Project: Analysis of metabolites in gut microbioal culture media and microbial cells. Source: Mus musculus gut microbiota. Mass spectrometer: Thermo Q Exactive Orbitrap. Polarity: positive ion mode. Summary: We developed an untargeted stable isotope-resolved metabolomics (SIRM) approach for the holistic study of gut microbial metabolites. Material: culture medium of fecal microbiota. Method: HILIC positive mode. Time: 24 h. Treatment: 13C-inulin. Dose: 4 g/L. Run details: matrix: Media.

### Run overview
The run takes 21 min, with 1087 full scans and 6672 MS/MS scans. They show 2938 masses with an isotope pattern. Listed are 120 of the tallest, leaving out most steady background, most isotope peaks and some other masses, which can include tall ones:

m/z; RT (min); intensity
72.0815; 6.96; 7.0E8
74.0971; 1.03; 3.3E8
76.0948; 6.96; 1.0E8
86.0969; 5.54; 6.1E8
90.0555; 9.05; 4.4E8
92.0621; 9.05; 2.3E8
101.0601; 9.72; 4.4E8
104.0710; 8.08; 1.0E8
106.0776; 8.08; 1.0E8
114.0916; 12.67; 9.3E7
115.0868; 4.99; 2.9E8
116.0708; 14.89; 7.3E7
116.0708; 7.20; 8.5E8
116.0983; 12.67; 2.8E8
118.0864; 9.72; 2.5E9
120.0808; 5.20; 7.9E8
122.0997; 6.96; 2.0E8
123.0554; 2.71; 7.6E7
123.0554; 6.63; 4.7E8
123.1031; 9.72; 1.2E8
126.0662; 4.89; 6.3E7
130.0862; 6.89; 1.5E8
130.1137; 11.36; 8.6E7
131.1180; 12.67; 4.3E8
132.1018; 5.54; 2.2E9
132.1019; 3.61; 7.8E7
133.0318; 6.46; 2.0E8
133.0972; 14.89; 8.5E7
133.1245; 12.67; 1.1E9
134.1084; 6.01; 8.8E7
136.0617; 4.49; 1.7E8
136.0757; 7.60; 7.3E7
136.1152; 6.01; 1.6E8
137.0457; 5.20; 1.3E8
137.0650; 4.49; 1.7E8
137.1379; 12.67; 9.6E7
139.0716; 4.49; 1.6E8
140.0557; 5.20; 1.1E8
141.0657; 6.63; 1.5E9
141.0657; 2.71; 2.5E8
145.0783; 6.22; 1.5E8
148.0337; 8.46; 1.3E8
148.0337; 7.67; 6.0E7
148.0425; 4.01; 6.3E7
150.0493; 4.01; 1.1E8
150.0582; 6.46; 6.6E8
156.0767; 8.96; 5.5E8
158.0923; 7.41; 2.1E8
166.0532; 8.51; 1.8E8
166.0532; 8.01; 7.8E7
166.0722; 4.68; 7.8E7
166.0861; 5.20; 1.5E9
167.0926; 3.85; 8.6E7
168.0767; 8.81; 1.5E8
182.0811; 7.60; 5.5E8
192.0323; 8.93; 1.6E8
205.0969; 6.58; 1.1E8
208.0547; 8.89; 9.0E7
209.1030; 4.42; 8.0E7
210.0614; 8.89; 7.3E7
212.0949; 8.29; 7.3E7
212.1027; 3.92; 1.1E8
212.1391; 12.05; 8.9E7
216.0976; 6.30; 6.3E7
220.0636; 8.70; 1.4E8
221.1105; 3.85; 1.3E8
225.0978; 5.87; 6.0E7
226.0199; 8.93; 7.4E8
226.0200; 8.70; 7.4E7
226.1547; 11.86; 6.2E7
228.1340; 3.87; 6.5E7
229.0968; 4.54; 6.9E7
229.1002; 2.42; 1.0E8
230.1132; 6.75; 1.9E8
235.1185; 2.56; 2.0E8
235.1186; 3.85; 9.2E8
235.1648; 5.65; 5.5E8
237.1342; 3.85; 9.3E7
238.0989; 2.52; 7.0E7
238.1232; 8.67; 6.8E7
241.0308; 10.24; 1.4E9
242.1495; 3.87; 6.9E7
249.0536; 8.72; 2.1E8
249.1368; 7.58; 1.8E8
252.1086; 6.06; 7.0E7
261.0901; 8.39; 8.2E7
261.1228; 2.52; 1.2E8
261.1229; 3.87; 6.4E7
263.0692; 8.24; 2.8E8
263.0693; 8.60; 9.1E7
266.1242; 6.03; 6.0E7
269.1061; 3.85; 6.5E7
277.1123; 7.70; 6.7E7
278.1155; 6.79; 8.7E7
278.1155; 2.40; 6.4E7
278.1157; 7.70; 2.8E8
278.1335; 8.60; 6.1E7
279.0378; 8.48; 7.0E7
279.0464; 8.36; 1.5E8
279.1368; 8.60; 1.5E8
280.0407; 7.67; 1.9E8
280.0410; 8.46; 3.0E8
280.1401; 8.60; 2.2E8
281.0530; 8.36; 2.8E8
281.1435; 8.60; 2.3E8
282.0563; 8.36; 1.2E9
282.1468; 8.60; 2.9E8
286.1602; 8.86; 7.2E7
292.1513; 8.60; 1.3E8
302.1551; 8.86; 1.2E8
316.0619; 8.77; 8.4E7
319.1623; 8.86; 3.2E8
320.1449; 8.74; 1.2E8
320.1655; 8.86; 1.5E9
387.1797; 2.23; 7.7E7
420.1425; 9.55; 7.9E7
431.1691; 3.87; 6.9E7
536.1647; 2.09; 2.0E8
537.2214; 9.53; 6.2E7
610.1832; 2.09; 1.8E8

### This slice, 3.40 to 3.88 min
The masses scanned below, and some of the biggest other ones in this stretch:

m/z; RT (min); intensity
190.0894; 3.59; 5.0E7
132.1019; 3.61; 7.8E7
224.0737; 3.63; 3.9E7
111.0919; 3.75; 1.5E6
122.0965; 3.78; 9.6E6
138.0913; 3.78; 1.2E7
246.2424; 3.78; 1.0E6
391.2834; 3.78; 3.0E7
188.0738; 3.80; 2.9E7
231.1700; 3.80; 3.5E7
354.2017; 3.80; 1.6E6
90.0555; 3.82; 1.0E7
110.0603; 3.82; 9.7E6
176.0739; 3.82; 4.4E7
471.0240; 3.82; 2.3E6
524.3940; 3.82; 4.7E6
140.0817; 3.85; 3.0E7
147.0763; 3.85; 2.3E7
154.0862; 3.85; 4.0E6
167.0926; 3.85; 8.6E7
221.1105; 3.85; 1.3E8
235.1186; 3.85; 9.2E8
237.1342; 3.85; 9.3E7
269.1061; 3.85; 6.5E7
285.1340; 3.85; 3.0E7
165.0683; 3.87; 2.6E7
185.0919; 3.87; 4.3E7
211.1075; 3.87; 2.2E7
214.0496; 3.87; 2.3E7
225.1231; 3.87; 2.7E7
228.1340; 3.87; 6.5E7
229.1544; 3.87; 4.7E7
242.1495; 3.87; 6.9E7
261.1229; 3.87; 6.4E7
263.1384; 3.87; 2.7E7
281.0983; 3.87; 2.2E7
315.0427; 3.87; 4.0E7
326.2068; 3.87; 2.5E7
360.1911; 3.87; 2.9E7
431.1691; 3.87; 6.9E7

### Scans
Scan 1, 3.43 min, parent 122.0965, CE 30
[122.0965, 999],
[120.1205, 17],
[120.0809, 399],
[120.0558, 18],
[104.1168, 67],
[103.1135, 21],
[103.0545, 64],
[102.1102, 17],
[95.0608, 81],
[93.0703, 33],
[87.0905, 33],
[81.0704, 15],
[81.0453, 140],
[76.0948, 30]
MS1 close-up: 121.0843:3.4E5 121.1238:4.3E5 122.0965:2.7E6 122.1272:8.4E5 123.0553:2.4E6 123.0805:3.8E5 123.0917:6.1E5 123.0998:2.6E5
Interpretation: Composition C8H12N+; not identified further.

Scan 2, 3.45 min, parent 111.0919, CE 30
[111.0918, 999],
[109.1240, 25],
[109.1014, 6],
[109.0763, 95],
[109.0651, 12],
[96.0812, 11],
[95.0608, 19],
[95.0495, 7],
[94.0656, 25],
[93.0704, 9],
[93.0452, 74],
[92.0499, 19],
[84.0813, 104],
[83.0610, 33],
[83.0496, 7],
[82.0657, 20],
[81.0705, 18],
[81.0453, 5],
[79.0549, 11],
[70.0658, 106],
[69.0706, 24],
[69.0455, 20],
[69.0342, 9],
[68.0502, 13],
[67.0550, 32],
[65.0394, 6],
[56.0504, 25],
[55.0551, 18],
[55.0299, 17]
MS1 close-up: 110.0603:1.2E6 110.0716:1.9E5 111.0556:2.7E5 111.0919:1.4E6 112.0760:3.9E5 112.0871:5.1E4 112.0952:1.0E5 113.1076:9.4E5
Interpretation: Composition C6H11N2+; not identified further.
Assigned peaks:
  55.0299 = C2H3N2+
  55.0551 = C4H7+
  56.0504 = C3H6N+
  65.0394 = C5H5+
  67.0550 = C5H7+
  68.0502 = C4H6N+
  69.0455 = C3H5N2+
  69.0706 = C5H9+
  70.0658 = C4H8N+
  81.0453 = C4H5N2+
  82.0657 = C5H8N+
  83.0610 = C4H7N2+
  84.0813 = C5H10N+
  94.0656 = C6H8N+
  95.0608 = C5H7N2+
  111.0918 = precursor

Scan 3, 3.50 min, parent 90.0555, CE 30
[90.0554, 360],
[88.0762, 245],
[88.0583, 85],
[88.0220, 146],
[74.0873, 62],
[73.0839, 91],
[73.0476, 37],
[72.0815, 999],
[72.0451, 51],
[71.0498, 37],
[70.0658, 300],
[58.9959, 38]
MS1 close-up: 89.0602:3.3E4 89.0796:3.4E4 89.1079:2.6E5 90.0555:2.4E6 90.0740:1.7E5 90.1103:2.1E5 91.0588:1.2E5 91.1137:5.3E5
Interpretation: Composition C3H8NO2+; not identified further. A better scan would help confirm this. Much of the strong signal is not assigned to this ion.

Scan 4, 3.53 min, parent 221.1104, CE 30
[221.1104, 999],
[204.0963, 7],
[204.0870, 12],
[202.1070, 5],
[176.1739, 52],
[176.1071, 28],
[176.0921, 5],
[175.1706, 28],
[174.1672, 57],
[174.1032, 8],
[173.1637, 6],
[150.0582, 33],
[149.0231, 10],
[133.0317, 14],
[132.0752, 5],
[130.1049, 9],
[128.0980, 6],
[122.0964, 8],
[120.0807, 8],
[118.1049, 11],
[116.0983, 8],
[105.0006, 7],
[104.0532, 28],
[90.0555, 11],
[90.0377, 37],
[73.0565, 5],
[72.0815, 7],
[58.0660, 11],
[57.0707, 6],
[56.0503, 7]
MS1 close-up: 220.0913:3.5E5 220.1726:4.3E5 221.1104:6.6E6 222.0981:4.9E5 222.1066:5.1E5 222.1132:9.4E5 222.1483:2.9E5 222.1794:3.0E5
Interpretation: Best ion formula, uncertain: C12H17N2S+. A better scan would help confirm this.

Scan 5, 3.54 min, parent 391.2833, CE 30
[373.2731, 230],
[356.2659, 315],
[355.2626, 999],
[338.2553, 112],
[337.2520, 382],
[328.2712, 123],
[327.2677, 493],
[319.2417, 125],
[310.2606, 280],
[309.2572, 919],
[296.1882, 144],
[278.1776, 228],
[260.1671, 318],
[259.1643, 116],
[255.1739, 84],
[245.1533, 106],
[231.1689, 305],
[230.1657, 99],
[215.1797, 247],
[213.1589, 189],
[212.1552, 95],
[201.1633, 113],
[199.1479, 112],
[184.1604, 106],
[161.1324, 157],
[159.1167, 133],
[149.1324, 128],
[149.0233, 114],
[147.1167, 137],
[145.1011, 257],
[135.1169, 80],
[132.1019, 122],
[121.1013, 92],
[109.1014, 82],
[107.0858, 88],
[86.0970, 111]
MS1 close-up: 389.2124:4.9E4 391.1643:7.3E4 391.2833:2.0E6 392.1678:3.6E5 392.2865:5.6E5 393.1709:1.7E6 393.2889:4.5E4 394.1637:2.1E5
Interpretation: Mass differences fit H2O to 373.2731, 2 H2O to 355.2626, 3 H2O to 337.2520, CH2O2 + H2O to 327.2677. By mass alone: 161.1324 C12H17+, 159.1167 C12H15+, 149.1324 C11H17+, 147.1167 C11H15+, 145.1011 C11H13+, 135.1169 C10H15+, 121.1013 C9H13+, 109.1014 C8H13+, 107.0858 C8H11+, 86.0970 C5H12N+.

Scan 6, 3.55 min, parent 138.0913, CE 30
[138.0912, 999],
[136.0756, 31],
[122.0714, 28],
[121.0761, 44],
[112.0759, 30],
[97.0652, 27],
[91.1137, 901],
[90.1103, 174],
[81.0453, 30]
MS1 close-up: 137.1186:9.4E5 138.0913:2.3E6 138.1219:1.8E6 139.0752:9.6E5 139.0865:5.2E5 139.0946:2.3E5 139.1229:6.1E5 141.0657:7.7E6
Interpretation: Composition C8H12NO+; not identified further. A better scan would help confirm this. Much of the strong signal is not assigned to this ion.

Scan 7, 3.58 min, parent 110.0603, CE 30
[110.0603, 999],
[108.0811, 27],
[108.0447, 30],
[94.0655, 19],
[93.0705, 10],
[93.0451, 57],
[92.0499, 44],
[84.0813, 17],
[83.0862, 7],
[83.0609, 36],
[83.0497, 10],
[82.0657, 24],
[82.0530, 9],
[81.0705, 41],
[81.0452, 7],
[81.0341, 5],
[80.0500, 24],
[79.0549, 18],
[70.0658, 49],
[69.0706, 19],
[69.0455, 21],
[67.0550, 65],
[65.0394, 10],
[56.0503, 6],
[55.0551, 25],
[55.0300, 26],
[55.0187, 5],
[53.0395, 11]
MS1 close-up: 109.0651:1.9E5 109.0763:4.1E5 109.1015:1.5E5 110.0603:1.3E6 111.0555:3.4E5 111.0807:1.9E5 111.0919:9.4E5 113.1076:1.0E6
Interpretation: C6H8NO+; most likely C6H7NO as [M+H]+. No structure assigned.

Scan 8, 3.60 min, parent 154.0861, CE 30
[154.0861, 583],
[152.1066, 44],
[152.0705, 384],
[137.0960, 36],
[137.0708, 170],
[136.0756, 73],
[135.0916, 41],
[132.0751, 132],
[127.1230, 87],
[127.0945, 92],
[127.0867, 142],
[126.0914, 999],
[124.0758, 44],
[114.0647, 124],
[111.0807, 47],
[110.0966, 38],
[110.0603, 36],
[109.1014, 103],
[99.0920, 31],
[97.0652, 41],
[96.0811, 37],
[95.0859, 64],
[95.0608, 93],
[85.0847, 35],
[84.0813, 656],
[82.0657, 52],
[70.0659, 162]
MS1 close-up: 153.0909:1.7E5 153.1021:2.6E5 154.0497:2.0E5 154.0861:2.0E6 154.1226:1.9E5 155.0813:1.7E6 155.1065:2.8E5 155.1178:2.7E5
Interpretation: Composition C8H12NO2+; not identified further.
Assigned peaks:
  70.0659 = C4H8N+
  82.0657 = C5H8N+
  84.0813 = C5H10N+
  95.0859 = C7H11+
  97.0652 = C6H9O+
  111.0807 = C7H11O+
  124.0758 = C7H10NO+
  126.0914 = C7H12NO+
  136.0756 = C8H10NO+
  154.0861 = precursor

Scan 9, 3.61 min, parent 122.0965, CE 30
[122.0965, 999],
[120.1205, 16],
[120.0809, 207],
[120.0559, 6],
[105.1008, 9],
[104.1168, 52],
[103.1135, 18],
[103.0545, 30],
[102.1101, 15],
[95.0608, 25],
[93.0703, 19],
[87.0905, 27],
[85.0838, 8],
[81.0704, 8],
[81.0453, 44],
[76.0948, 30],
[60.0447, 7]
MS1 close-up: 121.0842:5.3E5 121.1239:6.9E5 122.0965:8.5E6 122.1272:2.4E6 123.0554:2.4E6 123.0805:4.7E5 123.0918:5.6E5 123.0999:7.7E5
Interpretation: Composition C8H12N+; not identified further.

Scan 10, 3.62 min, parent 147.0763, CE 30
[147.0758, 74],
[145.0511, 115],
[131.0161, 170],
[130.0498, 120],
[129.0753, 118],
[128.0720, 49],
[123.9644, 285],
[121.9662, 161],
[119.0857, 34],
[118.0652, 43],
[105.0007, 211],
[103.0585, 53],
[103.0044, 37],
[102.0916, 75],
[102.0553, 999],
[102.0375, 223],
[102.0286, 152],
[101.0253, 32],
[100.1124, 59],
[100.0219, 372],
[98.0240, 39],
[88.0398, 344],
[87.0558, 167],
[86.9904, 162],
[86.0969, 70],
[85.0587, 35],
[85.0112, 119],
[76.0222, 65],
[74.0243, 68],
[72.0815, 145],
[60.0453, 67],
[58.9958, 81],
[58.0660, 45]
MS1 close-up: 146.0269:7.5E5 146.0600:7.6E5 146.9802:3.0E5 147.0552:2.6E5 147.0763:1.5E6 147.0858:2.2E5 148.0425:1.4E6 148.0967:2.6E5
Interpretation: C5H11N2O3+; most likely C5H10N2O3 as [M+H]+. No structure assigned.

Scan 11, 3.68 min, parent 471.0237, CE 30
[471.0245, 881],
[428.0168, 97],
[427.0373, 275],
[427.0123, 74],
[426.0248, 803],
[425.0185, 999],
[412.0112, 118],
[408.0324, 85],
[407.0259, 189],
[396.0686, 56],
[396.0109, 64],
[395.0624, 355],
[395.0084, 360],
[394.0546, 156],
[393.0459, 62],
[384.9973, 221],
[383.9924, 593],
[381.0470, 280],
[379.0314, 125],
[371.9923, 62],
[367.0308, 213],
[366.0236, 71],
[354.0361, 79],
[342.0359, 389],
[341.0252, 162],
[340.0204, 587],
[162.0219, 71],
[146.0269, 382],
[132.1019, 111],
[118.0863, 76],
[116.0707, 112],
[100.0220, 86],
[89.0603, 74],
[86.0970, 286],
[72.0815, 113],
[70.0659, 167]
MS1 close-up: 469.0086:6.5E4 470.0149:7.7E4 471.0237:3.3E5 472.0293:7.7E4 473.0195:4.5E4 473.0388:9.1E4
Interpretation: Mass differences fit CH2O2 to 425.0185. By mass alone: 118.0863 C5H12NO2+, 116.0707 C5H10NO2+, 89.0603 C4H9O2+, 86.0970 C5H12N+, 72.0815 C4H10N+, 70.0659 C4H8N+.

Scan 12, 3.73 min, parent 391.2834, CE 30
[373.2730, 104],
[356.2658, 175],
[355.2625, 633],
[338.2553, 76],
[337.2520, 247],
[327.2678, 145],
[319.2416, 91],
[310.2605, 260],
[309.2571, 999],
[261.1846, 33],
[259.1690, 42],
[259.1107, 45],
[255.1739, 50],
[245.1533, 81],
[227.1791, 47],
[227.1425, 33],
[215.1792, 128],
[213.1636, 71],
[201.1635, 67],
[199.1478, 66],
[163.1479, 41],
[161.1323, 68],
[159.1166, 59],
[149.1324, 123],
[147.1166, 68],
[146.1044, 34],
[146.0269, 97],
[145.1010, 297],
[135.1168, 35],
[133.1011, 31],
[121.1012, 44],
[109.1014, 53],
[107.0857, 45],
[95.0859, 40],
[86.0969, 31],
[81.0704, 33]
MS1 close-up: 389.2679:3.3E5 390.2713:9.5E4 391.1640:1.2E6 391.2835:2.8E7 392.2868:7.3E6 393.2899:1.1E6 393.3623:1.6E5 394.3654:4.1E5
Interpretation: Putatively 12-Ketolithocholic acid (C24H38O4, [M+H]+): CC(CCC(=O)O)C1CCC2C3CCC4CC(O)CCC4(C)C3CC(=O)C12C. (Lipids and lipid-like molecules / Steroids and steroid derivatives).
Assigned peaks:
  81.0704 = C6H9+
  95.0859 = C7H11+
  107.0857 = C8H11+
  109.1014 = C8H13+
  121.1012 = C9H13+
  133.1011 = C10H13+
  135.1168 = C10H15+
  145.1010 = C11H13+
  147.1166 = C11H15+
  149.1324 = C11H17+
  159.1166 = C12H15+
  161.1323 = C12H17+
  163.1479 = C12H19+
  199.1478 = C15H19+
  201.1635 = C15H21+
  213.1636 = C16H21+
  215.1792 = C16H23+
  227.1791 = C17H23+
  245.1533 = C16H21O2+
  259.1690 = C17H23O2+
  309.2571 = C23H33+
  319.2416 = C24H31+
  327.2678 = C23H35O+
  337.2520 = C24H33O+
  355.2625 = C24H35O2+
  373.2730 = C24H37O3+

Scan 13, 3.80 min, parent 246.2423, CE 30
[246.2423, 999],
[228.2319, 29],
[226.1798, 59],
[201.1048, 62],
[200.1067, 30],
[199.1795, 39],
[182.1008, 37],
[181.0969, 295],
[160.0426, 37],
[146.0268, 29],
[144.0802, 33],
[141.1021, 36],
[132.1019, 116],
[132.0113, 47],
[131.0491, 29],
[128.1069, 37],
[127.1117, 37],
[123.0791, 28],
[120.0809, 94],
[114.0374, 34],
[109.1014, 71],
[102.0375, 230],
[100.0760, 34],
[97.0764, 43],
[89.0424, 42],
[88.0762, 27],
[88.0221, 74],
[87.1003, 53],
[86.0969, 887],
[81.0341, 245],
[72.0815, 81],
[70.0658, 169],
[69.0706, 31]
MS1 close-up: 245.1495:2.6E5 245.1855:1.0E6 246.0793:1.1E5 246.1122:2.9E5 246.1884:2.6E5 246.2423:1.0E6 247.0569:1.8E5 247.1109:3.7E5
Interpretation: Best ion formula, uncertain: C14H32NO2+.
Assigned peaks:
  70.0658 = C4H8N+
  72.0815 = C4H10N+
  86.0969 = C5H12N+
  109.1014 = C8H13+
  127.1117 = C8H15O+
  128.1069 = C7H14NO+
  132.1019 = C6H14NO2+
  246.2423 = precursor

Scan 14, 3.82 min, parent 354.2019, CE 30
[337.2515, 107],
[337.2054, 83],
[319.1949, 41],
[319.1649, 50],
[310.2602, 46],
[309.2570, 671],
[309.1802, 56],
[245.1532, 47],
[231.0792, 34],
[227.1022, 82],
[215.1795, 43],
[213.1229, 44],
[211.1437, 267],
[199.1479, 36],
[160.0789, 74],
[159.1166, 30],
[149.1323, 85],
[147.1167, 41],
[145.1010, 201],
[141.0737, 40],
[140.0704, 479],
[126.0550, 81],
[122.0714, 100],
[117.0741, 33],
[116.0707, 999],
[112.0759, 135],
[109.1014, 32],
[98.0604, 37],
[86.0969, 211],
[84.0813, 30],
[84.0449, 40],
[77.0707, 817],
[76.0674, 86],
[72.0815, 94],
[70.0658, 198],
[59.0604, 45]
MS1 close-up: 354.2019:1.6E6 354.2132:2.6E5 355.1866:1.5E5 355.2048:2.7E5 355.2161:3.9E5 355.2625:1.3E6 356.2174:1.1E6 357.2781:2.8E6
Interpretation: C17H28N3O5+; most likely C17H27N3O5 as [M+H]+. No structure assigned.
Assigned peaks:
  59.0604 = C2H7N2+
  70.0658 = C4H8N+
  72.0815 = C4H10N+
  77.0707 = C2H9N2O+
  86.0969 = C5H12N+
  112.0759 = C6H10NO+
  116.0707 = C5H10NO2+
  122.0714 = C6H8N3+
  126.0550 = C6H8NO2+
  140.0704 = C7H10NO2+
  145.1010 = C11H13+
  147.1167 = C11H15+
  149.1323 = C11H17+
  211.1437 = C11H19N2O2+
  213.1229 = C10H17N2O3+
  215.1795 = C16H23+
  227.1022 = C10H15N2O4+
  245.1532 = C16H21O2+
  309.1802 = C16H25N2O4+
  319.1649 = C17H23N2O4+

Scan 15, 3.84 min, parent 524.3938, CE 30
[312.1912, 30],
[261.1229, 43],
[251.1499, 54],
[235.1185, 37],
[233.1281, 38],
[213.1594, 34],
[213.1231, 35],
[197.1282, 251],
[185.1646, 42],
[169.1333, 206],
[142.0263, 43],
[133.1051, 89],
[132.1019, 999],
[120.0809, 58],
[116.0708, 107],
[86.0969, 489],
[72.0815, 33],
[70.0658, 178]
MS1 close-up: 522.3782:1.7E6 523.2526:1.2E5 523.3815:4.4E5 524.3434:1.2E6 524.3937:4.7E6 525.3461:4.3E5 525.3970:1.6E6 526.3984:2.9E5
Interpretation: By mass alone: 120.0809 C8H10N+, 116.0708 C5H10NO2+, 86.0969 C5H12N+, 70.0658 C4H8N+.

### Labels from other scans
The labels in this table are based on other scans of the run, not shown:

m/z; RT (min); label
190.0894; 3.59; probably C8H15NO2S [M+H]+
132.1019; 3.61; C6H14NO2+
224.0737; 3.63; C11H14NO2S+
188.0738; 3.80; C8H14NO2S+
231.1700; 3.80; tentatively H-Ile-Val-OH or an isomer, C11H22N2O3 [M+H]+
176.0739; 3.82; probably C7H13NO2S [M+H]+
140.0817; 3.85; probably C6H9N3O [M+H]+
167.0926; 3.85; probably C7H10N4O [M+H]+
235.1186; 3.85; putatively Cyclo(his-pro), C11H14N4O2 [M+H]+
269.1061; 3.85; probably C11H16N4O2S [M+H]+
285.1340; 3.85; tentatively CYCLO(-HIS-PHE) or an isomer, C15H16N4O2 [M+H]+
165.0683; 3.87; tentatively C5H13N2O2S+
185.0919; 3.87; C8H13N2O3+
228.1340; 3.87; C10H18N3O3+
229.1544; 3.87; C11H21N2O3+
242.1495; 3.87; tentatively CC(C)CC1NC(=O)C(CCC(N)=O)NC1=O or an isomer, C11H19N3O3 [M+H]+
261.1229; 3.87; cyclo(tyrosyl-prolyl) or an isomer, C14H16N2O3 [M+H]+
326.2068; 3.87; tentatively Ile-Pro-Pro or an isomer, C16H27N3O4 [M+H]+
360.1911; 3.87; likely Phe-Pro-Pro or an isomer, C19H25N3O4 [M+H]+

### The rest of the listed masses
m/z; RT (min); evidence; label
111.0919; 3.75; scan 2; C6H11N2+
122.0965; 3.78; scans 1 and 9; probably C8H12N+
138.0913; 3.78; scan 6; probably C8H12NO+ (the spectrum may be mixed)
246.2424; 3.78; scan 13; tentatively C14H32NO2+
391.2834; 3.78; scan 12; putatively 12-Ketolithocholic acid, C24H38O4 [M+H]+
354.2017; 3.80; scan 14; probably C17H27N3O5 [M+H]+
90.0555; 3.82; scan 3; probably C3H8NO2+ (the spectrum may be mixed)
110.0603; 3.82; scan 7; probably C6H7NO [M+H]+
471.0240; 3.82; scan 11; unknown
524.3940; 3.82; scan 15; unknown
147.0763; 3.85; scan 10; probably C5H10N2O3 [M+H]+
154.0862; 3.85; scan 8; C8H12NO2+
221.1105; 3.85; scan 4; tentatively C12H17N2S+
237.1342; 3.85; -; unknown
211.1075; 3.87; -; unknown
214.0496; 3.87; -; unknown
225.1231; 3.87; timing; probably [M+H-NH3]+ of the molecule that gives 242.1495 (tentatively CC(C)CC1NC(=O)C(CCC(N)=O)NC1=O or an isomer)
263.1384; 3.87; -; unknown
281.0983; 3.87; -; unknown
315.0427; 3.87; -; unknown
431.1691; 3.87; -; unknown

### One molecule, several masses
- At 3.87 min, 2 masses probably come from one molecule, tentatively CC(C)CC1NC(=O)C(CCC(N)=O)NC1=O or an isomer (C11H19N3O3): 242.1495 [M+H]+ and 225.1231 [M+H-NH3]+.